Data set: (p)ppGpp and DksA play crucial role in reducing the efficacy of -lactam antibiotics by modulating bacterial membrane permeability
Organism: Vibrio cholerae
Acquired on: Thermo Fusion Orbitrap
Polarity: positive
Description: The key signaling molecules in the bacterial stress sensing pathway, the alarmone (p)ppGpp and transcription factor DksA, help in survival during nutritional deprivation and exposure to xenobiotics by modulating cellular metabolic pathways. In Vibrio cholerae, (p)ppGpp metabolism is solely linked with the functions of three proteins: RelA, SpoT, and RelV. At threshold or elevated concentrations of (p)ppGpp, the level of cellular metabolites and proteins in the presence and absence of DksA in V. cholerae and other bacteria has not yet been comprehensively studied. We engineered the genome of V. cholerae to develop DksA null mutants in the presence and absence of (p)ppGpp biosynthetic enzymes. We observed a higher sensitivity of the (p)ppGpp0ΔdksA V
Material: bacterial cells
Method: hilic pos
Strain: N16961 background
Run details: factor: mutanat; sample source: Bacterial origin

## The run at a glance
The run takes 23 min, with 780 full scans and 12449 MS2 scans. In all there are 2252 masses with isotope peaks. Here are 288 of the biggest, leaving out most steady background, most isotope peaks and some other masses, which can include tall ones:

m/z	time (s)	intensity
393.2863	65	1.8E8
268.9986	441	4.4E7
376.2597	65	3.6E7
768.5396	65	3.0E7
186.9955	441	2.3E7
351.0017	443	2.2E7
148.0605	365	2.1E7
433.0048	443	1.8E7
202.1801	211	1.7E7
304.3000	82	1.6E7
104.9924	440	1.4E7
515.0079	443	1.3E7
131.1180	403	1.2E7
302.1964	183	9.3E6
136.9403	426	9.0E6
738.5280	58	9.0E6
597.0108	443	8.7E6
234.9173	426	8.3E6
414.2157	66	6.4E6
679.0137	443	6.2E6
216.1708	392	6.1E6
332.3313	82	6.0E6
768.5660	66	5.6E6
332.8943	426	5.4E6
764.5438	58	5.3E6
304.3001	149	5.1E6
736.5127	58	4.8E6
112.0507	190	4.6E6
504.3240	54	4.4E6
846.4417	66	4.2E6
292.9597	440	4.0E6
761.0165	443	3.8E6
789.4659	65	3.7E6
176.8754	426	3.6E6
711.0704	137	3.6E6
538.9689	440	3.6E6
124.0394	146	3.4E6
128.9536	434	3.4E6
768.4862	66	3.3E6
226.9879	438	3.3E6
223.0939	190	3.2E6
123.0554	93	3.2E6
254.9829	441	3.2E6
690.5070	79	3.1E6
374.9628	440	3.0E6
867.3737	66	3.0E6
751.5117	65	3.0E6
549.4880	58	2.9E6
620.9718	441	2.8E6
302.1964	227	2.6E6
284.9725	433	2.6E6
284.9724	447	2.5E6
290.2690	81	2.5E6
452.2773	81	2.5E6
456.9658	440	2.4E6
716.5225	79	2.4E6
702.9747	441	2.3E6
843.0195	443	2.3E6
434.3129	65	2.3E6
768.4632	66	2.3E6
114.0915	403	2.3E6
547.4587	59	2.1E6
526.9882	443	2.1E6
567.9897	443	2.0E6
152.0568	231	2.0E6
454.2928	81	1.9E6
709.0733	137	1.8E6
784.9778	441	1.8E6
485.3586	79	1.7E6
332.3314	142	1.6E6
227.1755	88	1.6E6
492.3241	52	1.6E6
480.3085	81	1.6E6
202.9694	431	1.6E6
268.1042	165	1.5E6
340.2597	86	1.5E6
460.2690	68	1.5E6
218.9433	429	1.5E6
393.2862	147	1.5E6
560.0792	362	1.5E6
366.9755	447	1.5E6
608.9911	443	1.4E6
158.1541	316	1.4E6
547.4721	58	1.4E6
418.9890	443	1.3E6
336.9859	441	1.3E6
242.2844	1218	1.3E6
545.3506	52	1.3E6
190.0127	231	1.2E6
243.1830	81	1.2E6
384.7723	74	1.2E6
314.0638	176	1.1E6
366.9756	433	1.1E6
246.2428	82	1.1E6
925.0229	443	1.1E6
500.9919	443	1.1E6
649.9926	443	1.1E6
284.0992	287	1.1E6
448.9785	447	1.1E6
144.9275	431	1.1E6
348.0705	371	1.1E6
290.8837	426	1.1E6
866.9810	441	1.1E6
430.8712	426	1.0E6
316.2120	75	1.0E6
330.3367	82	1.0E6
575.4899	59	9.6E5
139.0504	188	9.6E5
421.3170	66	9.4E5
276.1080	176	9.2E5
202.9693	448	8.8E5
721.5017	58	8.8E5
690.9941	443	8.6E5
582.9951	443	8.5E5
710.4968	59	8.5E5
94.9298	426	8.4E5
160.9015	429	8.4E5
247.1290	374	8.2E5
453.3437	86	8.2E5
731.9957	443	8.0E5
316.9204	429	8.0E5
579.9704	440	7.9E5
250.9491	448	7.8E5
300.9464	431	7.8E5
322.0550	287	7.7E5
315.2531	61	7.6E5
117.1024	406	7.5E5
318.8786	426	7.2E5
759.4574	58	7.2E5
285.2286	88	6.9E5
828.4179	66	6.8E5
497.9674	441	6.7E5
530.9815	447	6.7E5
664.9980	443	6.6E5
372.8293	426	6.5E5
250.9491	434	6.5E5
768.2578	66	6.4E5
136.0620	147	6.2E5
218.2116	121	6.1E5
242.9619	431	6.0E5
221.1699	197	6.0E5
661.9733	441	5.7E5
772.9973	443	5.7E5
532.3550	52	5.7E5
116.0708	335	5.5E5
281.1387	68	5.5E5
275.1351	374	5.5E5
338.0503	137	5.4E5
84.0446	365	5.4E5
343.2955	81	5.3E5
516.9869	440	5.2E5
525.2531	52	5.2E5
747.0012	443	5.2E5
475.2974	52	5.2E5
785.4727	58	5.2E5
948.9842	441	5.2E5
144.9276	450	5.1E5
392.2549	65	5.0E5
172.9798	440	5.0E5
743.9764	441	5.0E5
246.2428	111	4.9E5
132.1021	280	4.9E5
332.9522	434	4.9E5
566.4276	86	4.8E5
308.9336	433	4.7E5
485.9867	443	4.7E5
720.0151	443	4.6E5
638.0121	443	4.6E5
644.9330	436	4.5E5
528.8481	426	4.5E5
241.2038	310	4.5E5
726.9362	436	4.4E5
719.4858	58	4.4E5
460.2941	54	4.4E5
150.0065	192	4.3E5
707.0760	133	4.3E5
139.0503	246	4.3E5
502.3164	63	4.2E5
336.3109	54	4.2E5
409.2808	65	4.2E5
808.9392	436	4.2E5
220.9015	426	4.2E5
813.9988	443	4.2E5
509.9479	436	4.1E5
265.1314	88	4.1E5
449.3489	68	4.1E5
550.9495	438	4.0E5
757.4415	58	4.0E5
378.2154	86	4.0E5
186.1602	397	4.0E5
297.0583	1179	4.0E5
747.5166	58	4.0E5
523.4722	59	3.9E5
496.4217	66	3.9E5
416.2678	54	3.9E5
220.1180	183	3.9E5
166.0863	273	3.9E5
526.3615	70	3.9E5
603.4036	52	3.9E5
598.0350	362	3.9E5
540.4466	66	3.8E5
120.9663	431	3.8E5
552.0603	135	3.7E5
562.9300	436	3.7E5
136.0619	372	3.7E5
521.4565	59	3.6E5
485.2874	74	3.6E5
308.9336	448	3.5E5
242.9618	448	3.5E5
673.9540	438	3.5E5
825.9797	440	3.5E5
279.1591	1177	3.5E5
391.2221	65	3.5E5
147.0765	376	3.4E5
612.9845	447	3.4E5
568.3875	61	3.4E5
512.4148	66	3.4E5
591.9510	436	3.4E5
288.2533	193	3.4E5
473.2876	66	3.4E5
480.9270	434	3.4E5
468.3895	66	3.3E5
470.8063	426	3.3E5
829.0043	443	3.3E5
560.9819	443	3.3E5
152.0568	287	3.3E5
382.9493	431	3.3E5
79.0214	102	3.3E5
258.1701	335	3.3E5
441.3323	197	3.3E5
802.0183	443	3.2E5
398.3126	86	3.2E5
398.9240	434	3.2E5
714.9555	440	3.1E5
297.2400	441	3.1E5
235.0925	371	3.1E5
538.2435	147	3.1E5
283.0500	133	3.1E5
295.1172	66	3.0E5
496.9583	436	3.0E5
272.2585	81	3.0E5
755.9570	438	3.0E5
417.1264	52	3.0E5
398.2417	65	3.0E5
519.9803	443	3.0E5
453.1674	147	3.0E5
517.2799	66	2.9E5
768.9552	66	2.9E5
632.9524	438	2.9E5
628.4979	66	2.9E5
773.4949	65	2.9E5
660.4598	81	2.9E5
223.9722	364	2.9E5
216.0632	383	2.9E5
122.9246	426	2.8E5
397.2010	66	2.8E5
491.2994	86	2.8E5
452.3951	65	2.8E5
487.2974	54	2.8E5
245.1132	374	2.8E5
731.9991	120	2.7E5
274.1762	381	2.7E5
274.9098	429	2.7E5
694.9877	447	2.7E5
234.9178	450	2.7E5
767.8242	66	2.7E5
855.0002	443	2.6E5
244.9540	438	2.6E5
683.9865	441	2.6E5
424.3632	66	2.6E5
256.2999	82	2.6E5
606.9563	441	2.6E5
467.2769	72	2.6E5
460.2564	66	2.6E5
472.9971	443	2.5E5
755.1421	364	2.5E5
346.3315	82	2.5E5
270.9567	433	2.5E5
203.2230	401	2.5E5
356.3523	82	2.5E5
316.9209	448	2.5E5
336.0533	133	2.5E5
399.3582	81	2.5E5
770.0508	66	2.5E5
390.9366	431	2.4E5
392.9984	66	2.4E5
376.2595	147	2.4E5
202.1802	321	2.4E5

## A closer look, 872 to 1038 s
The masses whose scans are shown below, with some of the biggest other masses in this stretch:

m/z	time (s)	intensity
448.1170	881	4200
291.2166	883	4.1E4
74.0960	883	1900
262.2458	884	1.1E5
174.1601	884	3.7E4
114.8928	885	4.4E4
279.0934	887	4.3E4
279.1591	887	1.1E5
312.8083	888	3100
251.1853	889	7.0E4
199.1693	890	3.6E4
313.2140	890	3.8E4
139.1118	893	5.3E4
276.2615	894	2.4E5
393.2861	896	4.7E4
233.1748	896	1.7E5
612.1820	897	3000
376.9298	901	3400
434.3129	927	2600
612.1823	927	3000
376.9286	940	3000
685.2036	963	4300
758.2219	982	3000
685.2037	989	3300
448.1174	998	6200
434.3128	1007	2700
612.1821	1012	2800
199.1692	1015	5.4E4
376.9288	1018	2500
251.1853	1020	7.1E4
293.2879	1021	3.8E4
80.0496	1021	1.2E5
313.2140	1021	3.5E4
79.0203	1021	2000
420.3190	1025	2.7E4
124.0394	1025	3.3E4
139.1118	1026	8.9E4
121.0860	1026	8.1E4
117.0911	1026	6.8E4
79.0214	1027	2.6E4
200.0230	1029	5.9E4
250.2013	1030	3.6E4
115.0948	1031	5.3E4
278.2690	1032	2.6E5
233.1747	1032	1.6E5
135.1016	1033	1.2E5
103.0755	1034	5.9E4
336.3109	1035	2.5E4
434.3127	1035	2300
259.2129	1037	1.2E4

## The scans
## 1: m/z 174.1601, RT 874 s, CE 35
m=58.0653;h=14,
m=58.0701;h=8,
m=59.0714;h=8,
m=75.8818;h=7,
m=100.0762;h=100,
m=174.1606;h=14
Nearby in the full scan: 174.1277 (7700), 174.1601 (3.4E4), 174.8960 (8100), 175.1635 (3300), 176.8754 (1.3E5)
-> Likely formula C8H19N3O ([M+H]+, ion C8H20N3O+). Class: Carboxylic acids and derivatives.
Annotated peaks:
58.0653: C3H8N+
100.0762: C5H10NO+ (C3H10N2 lost)
174.1606: C8H20N3O+ (precursor)
Ranked candidates for C8H19N3O [M+H]+:
N-[2-[2-aminoethyl(methyl)amino]ethyl]-N-methylacetamide, CC(=O)N(C)CCN(C)CCN 0.15
N-[2-[dimethylamino(methyl)amino]ethyl]-N-methylacetamide, CC(=O)N(C)CCN(C)N(C)C 0.07
none of these 0.78

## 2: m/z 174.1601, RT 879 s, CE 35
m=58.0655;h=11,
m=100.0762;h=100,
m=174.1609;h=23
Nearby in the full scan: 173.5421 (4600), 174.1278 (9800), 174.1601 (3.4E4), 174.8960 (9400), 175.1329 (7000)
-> Likely formula C8H19N3O ([M+H]+, ion C8H20N3O+). Class: Carboxylic acids and derivatives.
Annotated peaks:
58.0655: C3H8N+
100.0762: C5H10NO+ (C3H10N2 lost)
174.1609: C8H20N3O+ (precursor)

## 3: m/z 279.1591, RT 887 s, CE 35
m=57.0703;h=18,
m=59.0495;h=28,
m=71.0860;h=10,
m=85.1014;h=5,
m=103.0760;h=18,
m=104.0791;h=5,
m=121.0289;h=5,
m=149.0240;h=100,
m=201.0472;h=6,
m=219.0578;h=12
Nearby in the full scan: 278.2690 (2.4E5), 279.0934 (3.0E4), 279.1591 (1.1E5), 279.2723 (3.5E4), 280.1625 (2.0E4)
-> Likely formula C16H22O4 ([M+H]+, ion C16H23O4+). Class: Benzene and substituted derivatives.
Annotated peaks:
57.0703: C4H9+
59.0495: C3H7O+
71.0860: C5H11+
85.1014: C6H13+
103.0760: C5H11O2+
121.0289: C7H5O2+
149.0240: C8H5O3+

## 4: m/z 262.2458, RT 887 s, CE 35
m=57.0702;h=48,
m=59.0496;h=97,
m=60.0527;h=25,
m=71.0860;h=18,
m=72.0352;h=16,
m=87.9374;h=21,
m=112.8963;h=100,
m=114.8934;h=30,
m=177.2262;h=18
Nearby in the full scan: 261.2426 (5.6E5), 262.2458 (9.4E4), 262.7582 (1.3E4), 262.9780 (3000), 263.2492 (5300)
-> Ion formula C15H33O3+; adduct and structure open. The selected precursor is its M+1 isotope peak.

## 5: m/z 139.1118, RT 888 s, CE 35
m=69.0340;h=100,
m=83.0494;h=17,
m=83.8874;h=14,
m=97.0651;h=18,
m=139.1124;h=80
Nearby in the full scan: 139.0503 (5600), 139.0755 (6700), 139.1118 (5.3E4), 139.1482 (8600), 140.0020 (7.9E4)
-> Tentatively Isophorone, CC1=CC(=O)CC(C)(C)C1 or a related isomer (C9H14O, [M+H]+).
Annotated peaks:
69.0340: C4H5O+ (C5H10 lost)
83.0494: C5H7O+ (C4H8 lost)
97.0651: C6H9O+ (C3H6 lost)
139.1124: C9H15O+ (precursor)
Ranked candidates for C9H14O [M+H]+:
Isophorone, CC1=CC(=O)CC(C)(C)C1 0.31
2-pentylfuran, CCCCCc1ccco1 0.14
nona-1,3-dien-1-one, CCCCCC=CC=C=O 0.03
none of these 0.52

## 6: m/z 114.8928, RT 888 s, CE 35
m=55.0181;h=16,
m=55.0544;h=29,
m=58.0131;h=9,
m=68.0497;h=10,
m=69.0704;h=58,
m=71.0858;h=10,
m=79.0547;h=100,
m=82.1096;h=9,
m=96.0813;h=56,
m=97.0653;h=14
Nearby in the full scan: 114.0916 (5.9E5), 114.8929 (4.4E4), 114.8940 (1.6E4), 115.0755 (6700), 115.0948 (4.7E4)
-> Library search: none. No formula scored well. The spectrum may be mixed.

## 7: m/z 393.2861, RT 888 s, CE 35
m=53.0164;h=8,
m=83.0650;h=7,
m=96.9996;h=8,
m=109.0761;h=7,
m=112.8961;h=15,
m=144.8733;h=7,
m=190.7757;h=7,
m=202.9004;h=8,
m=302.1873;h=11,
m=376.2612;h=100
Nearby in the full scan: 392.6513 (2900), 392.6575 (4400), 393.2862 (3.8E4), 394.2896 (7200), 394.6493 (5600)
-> Best ion formula, uncertain: C21H37N4O3+. A better scan would help confirm this.
Annotated peaks:
109.0761: C6H9N2+
376.2612: C21H34N3O3+ (NH3 lost)

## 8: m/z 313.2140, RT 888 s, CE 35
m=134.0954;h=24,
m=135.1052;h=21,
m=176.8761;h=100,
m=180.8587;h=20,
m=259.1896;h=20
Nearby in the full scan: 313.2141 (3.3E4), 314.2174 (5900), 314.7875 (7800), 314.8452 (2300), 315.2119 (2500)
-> Ion formula C16H34KO3+; adduct and structure open. This ion alone may not settle the call. Much of the strong signal is not assigned to this ion.

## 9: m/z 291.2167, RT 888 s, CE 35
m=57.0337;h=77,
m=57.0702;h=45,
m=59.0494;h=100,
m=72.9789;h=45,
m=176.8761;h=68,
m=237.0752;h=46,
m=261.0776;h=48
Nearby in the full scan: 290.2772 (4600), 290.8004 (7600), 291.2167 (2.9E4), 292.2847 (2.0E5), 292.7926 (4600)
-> Best ion formula, uncertain: C15H31O5+.
Annotated peaks:
57.0337: C3H5O+
57.0702: C4H9+
59.0494: C3H7O+

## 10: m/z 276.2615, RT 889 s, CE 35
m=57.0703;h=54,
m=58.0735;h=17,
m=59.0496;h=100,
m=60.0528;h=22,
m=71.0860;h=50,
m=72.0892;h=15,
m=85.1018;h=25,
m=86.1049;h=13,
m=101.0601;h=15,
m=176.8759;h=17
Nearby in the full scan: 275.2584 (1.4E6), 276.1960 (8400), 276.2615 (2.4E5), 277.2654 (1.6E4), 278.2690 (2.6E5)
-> Likely formula C16H34O3 ([M+H]+, ion C16H35O3+). The selected precursor is its M+1 isotope peak.

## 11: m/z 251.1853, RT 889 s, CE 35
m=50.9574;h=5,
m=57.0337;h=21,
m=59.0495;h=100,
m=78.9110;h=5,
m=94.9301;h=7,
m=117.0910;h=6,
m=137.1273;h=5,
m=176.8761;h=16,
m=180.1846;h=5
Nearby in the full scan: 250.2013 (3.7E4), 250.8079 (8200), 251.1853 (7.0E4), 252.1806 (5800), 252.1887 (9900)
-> [M+H]+ of C12H26O5; best candidate, uncertain: Tetrapropylene glycol, CC(O)COC(C)COC(C)COC(C)CO. Class: Organooxygen compounds.
Annotated peaks:
57.0337: C3H5O+
59.0495: C3H7O+
117.0910: C6H13O2+
Ranked candidates for C12H26O5 [M+H]+:
Tetrapropylene glycol, CC(O)COC(C)COC(C)COC(C)CO 0.53
CC(O)COC(C)COCC(C)OCC(C)O 0.06
1-[2-[2-(2-hydroxypropoxy)propoxy]propoxy]propan-2-ol, CC(O)COCC(C)OCC(C)OCC(C)O 0.05
CC(O)COCC(C)OC(C)COCC(C)O 0.05
3-[3-[3-(3-hydroxypropoxy)propoxy]propoxy]propan-1-ol, OCCCOCCCOCCCOCCCO 0.05
none of these 0.26

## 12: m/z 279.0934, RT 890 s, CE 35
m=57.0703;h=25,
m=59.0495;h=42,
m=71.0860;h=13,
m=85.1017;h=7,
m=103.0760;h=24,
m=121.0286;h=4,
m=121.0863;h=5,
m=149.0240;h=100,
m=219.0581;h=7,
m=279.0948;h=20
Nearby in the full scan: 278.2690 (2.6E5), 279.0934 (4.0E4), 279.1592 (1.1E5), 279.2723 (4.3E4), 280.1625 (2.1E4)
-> Best ion formula, uncertain: C18H16OP+. Much of the strong signal is not assigned to this ion. The spectrum may be mixed.

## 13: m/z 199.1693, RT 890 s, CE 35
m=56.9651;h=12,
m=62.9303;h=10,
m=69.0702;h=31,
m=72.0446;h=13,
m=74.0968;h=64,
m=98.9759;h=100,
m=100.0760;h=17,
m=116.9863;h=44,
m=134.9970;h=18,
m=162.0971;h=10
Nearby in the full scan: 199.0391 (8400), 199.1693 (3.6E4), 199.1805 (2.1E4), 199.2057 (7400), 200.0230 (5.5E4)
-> Best ion formula, uncertain: C12H23O2+. Much of the strong signal is not assigned to this ion. The spectrum may be mixed.

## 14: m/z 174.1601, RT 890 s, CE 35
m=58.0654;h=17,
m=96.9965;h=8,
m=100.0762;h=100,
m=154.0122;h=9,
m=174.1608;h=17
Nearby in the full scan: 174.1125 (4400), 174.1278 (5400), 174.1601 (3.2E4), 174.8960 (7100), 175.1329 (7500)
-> [M+H]+ of C8H19N3O; best candidate, uncertain: N-[3-(3-aminopropylamino)propyl]acetamide, CC(=O)NCCCNCCCN. Class: Carboxylic acids and derivatives.
Annotated peaks:
58.0654: C3H8N+
100.0762: C5H10NO+ (C3H10N2 lost)
174.1608: C8H20N3O+ (precursor)
Ranked candidates for C8H19N3O [M+H]+:
N-[3-(3-aminopropylamino)propyl]acetamide, CC(=O)NCCCNCCCN 0.53
4-(3-aminopropylamino)-N-methylbutanamide, CNC(=O)CCCNCCCN 0.05
none of these 0.42

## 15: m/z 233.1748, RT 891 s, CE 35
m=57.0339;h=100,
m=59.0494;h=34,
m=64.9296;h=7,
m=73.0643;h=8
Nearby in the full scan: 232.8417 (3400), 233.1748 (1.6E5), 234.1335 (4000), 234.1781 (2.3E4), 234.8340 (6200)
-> Likely formula C12H24O4 ([M+H]+, ion C12H25O4+).
Annotated peaks:
57.0339: C3H5O+
59.0494: C3H7O+
73.0643: C4H9O+
Ranked candidates for C12H24O4 [M+H]+:
2-[[3-(2-ethoxyethoxy)-2,2-dimethylpropoxy]methyl]oxirane, CCOCCOCC(C)(C)COCC1CO1 0.28
2-[[3-(2-methoxypropoxy)-2,2-dimethylpropoxy]methyl]oxirane, COC(C)COCC(C)(C)COCC1CO1 0.05
2-[2-(1-pentoxyethoxy)ethoxymethyl]oxirane, CCCCCOC(C)OCCOCC1CO1 0.03
none of these 0.64

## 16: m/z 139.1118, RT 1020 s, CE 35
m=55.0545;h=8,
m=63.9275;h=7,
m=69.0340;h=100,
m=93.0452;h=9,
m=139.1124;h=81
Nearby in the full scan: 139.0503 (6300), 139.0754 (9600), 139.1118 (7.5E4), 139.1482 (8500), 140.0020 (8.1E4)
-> Tentatively Isophorone, CC1=CC(=O)CC(C)(C)C1 or a related isomer (C9H14O, [M+H]+).
Annotated peaks:
55.0545: C4H7+ (C5H8O lost)
69.0340: C4H5O+ (C5H10 lost)
139.1124: C9H15O+ (precursor)
Ranked candidates for C9H14O [M+H]+:
Isophorone, CC1=CC(=O)CC(C)(C)C1 0.48
Nona-2,5-dien-4-one, CC=CC(=O)C=CCCC 0.04
none of these 0.48

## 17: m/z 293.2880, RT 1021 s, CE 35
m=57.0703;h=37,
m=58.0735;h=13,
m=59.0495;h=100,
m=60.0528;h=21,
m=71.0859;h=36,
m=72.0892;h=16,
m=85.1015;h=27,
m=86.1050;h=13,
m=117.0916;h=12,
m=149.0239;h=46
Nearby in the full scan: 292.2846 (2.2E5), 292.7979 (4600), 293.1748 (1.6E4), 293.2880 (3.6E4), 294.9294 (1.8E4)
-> Likely formula C16H34O3 ([M+NH4]+, ion C16H38NO3+). The selected precursor is its M+1 isotope peak.

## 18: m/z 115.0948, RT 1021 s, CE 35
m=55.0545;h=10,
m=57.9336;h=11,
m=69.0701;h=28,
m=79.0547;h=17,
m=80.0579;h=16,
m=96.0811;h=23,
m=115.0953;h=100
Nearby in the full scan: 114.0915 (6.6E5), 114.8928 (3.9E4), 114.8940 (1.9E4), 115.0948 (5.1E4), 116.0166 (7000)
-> [M+H]+ of C6H11NO; best candidate, uncertain: Caprolactam, OC1=NCCCCC1. The selected precursor is its M+1 isotope peak. The spectrum may be mixed.

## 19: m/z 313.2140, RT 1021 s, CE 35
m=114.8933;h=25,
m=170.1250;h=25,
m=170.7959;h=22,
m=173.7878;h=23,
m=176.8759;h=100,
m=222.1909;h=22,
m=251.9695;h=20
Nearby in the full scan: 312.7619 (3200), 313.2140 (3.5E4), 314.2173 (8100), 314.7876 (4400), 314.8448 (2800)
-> Ion formula C16H34KO3+; adduct and structure open. This ion alone may not settle the call. Much of the strong signal is not assigned to this ion.

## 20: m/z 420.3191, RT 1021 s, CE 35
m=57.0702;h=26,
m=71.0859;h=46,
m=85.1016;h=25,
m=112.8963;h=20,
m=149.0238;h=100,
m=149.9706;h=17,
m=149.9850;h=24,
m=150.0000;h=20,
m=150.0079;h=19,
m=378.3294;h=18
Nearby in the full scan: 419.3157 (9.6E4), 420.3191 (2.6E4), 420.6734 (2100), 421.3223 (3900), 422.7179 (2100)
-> Tentatively Diisononyl phthalate, CC(C)CCCCCCOC(=O)c1ccccc1C(=O)OCCCCCCC(C)C or a related isomer (C26H42O4, [M+H]+). Class: Benzene and substituted derivatives. The selected precursor is its M+1 isotope peak.

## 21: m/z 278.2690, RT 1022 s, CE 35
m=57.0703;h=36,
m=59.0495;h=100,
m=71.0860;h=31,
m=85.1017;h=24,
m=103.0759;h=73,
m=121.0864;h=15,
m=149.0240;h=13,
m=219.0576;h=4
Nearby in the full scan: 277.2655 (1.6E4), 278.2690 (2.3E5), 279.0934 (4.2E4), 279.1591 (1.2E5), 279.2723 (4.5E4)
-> Tentatively 1-[2-(2-methoxyethoxy)ethoxy]decane, CCCCCCCCCCOCCOCCOC or a related isomer (C15H32O3, [M+NH4]+). Class: Organooxygen compounds.
Annotated peaks:
57.0703: C4H9+
59.0495: C3H7O+
71.0860: C5H11+
85.1017: C6H13+
103.0759: C5H11O2+
121.0864: C5H13O3+

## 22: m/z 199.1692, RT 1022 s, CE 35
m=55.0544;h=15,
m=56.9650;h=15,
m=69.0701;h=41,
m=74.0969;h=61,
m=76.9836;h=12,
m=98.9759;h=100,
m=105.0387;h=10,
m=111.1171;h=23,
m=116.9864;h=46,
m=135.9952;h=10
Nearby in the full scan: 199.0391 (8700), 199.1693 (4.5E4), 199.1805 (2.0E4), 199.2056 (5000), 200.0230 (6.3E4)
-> Best ion formula, uncertain: C12H23O2+. Much of the strong signal is not assigned to this ion.

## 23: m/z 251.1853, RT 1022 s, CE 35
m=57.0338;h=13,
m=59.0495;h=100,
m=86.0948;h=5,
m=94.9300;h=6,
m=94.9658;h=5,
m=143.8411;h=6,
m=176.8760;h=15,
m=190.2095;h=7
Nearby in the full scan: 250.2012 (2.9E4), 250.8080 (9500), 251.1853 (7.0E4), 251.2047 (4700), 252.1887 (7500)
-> Likely formula C12H26O5 ([M+H]+, ion C12H27O5+). Class: Organooxygen compounds. A better scan would help confirm this.
Annotated peaks:
57.0338: C3H5O+
59.0495: C3H7O+
Ranked candidates for C12H26O5 [M+H]+:
Tetrapropylene glycol, CC(O)COC(C)COC(C)COC(C)CO 0.48
CC(O)COCC(C)OC(C)COCC(C)O 0.06
1-[2-[2-(2-hydroxypropoxy)propoxy]propoxy]propan-2-ol, CC(O)COCC(C)OCC(C)OCC(C)O 0.05
3-[3-[3-(3-hydroxypropoxy)propoxy]propoxy]propan-1-ol, OCCCOCCCOCCCOCCCO 0.03
none of these 0.38

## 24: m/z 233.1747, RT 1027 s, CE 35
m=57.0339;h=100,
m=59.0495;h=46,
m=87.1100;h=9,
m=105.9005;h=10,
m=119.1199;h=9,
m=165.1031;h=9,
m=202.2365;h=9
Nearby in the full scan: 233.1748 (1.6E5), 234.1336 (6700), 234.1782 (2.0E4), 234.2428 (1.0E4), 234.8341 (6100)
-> Best ion formula, uncertain: C12H25O4+.
Annotated peaks:
57.0339: C3H5O+
59.0495: C3H7O+
Ranked candidates:
Tetrapropylene glycol, CC(O)COC(C)COC(C)COC(C)CO as [M+H-H2O]+ 0.04
3-[3-(3-prop-2-enoxypropoxy)propoxy]propan-1-ol, C=CCOCCCOCCCOCCCO as [M+H]+ 0.04
CC=COC(C)COCC(C)OCC(C)O as [M+H]+ (in silico) 0.03
none of these 0.89

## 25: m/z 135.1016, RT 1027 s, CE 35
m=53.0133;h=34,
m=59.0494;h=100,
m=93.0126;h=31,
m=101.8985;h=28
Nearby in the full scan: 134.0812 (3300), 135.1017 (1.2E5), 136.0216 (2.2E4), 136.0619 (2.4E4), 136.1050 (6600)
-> Likely formula C6H14O3 ([M+H]+, ion C6H15O3+).
Annotated peaks:
59.0494: C3H7O+ (C3H8O2 lost)
Ranked candidates for C6H14O3 [M+H]+:
1,2,6-Hexanetriol, OCCCCC(O)CO 0.35
Diglyme, COCCOCCOC 0.08
poly(propylene glycol) macromolecule, CC(O)COC(C)CO 0.06
none of these 0.51

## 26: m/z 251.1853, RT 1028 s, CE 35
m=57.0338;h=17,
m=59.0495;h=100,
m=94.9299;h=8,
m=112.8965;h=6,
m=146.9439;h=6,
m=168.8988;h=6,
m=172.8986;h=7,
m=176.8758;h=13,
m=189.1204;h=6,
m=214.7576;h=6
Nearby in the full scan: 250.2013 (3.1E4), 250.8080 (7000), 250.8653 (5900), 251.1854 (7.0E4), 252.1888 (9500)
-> Likely formula C12H26O5 ([M+H]+, ion C12H27O5+). Class: Organooxygen compounds. A better scan would help confirm this.
Annotated peaks:
57.0338: C3H5O+
59.0495: C3H7O+
Ranked candidates for C12H26O5 [M+H]+:
Tetrapropylene glycol, CC(O)COC(C)COC(C)COC(C)CO 0.48
CC(O)COCC(C)OC(C)COCC(C)O 0.06
1-[2-[2-(2-hydroxypropoxy)propoxy]propoxy]propan-2-ol, CC(O)COCC(C)OCC(C)OCC(C)O 0.05
3-[3-[3-(3-hydroxypropoxy)propoxy]propoxy]propan-1-ol, OCCCOCCCOCCCOCCCO 0.03
none of these 0.38

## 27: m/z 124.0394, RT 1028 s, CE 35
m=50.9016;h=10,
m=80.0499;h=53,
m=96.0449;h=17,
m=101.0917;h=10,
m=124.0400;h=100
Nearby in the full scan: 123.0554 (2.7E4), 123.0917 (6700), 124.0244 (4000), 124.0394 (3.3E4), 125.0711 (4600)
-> [M+H]+ of C6H5NO2; best candidate, uncertain: nicotinic acid, O=C(O)c1cccnc1. Class: Pyridines and derivatives.
Annotated peaks:
80.0499: C5H6N+ (CO2 lost)
96.0449: C5H6NO+ (CO lost)
124.0400: C6H6NO2+ (precursor)
Ranked candidates for C6H5NO2 [M+H]+:
nicotinic acid, O=C(O)c1cccnc1 0.60
Isonicotinic acid, O=C(O)c1ccncc1 0.16
none of these 0.24

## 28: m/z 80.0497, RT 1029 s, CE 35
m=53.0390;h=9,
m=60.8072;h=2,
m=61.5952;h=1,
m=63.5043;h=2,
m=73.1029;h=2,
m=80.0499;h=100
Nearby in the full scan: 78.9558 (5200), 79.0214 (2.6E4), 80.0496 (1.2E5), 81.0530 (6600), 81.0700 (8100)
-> Ion formula C5H6N+; adduct and structure open. May be an in-source fragment.
Annotated peaks:
53.0390: C4H5+ (HCN lost)
80.0499: C5H6N+ (precursor)

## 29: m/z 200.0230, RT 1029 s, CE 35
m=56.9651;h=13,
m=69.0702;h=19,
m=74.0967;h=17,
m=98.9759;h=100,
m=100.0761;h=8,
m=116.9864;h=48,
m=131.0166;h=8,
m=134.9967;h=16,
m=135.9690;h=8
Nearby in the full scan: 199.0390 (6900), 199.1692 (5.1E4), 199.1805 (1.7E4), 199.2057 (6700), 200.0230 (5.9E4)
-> Likely inorganic or metal-containing ion.

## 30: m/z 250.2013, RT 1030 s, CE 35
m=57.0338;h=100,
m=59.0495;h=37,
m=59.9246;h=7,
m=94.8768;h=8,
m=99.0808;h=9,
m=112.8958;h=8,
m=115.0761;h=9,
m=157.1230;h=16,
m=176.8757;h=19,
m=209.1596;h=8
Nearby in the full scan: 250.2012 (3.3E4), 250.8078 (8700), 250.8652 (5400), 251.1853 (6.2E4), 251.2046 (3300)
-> Best ion formula, uncertain: C12H28NO4+.
Annotated peaks:
57.0338: C3H5O+
59.0495: C3H7O+
99.0808: C6H11O+
115.0761: C6H11O2+
157.1230: C9H17O2+
Ranked candidates for C12H24O4 [M+NH4]+:
C=CCOCC(C)OCC(C)OCC(C)O 0.31
2-[2-(2-prop-2-enoxypropoxy)propoxy]propan-1-ol, C=CCOC(C)COC(C)COC(C)CO 0.05
none of these 0.64

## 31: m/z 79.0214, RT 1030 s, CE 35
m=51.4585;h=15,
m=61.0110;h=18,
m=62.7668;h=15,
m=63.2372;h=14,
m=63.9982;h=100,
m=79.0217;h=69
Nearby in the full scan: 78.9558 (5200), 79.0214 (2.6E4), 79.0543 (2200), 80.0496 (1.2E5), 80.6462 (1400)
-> [M+H]+ of C2H6OS; best candidate, uncertain: Dimethyl sulfoxide, C[S+](C)[O-].
Annotated peaks:
61.0110: C2H5S+ (H2O lost)
79.0217: C2H7OS+ (precursor)
Ranked candidates for C2H6OS [M+H]+:
Dimethyl sulfoxide, C[S+](C)[O-] 0.69
none of these 0.31

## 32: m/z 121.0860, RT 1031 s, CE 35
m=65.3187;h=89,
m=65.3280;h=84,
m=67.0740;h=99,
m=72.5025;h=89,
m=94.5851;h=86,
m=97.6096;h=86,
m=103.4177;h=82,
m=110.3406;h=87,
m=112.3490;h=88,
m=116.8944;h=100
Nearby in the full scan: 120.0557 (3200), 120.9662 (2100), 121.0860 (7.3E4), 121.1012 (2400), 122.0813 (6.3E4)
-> Best ion formula, uncertain: C5H13O3+. Much of the strong signal is not assigned to this ion.

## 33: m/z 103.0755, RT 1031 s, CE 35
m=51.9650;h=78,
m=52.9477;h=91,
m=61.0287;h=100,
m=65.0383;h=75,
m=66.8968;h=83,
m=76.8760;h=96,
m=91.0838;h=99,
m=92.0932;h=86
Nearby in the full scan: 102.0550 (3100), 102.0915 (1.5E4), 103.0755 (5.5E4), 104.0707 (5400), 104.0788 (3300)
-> Likely formula C5H10O2 ([M+H]+, ion C5H11O2+). Much of the strong signal is not assigned to this ion.

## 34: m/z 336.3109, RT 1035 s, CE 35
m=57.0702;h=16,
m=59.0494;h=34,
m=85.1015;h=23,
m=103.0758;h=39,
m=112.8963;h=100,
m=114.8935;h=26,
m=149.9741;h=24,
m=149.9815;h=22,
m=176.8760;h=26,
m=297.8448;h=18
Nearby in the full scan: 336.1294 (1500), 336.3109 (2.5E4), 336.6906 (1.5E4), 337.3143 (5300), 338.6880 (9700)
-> Best ion formula, uncertain: C18H42NO4+. A better scan would help confirm this. Much of the strong signal is not assigned to this ion.

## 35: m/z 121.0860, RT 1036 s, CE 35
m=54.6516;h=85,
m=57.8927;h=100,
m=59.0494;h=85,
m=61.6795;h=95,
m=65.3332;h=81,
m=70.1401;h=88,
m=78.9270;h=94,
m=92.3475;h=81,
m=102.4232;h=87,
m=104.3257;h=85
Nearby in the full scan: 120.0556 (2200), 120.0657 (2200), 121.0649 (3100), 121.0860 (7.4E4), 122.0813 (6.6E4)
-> Likely formula C5H12O3 ([M+H]+, ion C5H13O3+). Much of the strong signal is not assigned to this ion.

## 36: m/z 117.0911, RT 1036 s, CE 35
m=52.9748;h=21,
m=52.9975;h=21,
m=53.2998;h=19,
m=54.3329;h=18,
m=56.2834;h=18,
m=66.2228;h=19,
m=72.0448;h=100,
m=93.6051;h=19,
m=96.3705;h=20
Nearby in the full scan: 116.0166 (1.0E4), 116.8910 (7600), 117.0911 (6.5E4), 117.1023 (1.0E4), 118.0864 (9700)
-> Likely formula C6H12O2 ([M+H]+, ion C6H13O2+). Much of the strong signal is not assigned to this ion.

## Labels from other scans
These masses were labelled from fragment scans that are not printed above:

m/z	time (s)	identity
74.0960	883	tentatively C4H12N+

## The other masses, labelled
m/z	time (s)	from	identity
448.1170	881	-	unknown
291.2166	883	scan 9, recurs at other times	tentatively C15H31O5+ (perhaps background, or a peak's tail)
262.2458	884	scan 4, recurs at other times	perhaps an isotope peak of C15H33O3+ (perhaps background, or a peak's tail)
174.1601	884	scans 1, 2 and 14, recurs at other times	tentatively N-[3-(3-aminopropylamino)propyl]acetamide, C8H19N3O [M+H]+ (perhaps background, or a peak's tail)
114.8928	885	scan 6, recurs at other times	unknown (perhaps background, or a peak's tail)
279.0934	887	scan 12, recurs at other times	tentatively C18H16OP+ (the spectrum may be mixed) (perhaps background, or a peak's tail)
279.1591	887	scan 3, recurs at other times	probably C16H22O4 [M+H]+ (perhaps background, or a peak's tail)
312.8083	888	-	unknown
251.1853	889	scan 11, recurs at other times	tentatively Tetrapropylene glycol, C12H26O5 [M+H]+, usually a lab contaminant (perhaps background, or a peak's tail)
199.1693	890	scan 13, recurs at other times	tentatively C12H23O2+ (the spectrum may be mixed) (perhaps background, or a peak's tail)
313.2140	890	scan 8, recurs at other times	probably C16H34KO3+ (the spectrum may be mixed) (perhaps background, or a peak's tail)
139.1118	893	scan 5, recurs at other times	tentatively Isophorone or an isomer, C9H14O [M+H]+ (perhaps background, or a peak's tail)
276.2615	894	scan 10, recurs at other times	perhaps an isotope peak of C16H35O3+ (perhaps background, or a peak's tail)
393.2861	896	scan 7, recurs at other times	tentatively C21H37N4O3+ (perhaps background, or a peak's tail)
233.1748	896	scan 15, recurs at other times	probably C12H24O4 [M+H]+ (perhaps background, or a peak's tail)
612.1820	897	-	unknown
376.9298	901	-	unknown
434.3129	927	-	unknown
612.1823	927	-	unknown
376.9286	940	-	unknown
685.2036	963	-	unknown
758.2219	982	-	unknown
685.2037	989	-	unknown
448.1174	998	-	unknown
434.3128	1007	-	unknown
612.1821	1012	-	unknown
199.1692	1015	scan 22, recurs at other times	tentatively C12H23O2+ (the spectrum may be mixed) (perhaps background, or a peak's tail)
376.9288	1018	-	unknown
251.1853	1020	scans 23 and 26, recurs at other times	probably C12H26O5 [M+H]+ (perhaps background, or a peak's tail)
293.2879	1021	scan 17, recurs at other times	perhaps an isotope peak of C16H38NO3+ (perhaps background, or a peak's tail)
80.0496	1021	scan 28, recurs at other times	C5H6N+ (perhaps background, or a peak's tail)
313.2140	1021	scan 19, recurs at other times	probably C16H34KO3+ (the spectrum may be mixed) (perhaps background, or a peak's tail)
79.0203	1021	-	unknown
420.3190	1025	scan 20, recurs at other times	perhaps an isotope peak of C26H43O4+ (perhaps background, or a peak's tail)
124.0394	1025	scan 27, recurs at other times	tentatively nicotinic acid, C6H5NO2 [M+H]+ (perhaps background, or a peak's tail)
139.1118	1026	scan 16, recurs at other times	tentatively Isophorone or an isomer, C9H14O [M+H]+ (perhaps background, or a peak's tail)
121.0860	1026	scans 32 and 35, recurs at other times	probably C5H12O3 [M+H]+ (the spectrum may be mixed) (perhaps background, or a peak's tail)
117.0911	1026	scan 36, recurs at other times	probably C6H12O2 [M+H]+ (the spectrum may be mixed) (perhaps background, or a peak's tail)
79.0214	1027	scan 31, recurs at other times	tentatively Dimethyl sulfoxide, C2H6OS [M+H]+, usually a lab contaminant (perhaps background, or a peak's tail)
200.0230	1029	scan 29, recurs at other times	probably an inorganic or metal-containing ion (perhaps background, or a peak's tail)
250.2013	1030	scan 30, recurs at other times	tentatively C12H28NO4+ (perhaps background, or a peak's tail)
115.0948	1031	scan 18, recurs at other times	perhaps an isotope peak of C6H12NO+ (perhaps background, or a peak's tail)
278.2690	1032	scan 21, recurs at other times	tentatively 1-[2-(2-methoxyethoxy)ethoxy]decane or an isomer, C15H32O3 [M+NH4]+, usually a lab contaminant (perhaps background, or a peak's tail)
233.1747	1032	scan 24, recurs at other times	tentatively C12H25O4+ (perhaps background, or a peak's tail)
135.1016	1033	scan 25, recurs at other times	probably C6H14O3 [M+H]+ (perhaps background, or a peak's tail)
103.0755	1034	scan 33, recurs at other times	probably C5H10O2 [M+H]+ (the spectrum may be mixed) (perhaps background, or a peak's tail)
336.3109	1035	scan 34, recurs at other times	tentatively C18H42NO4+ (the spectrum may be mixed) (perhaps background, or a peak's tail)
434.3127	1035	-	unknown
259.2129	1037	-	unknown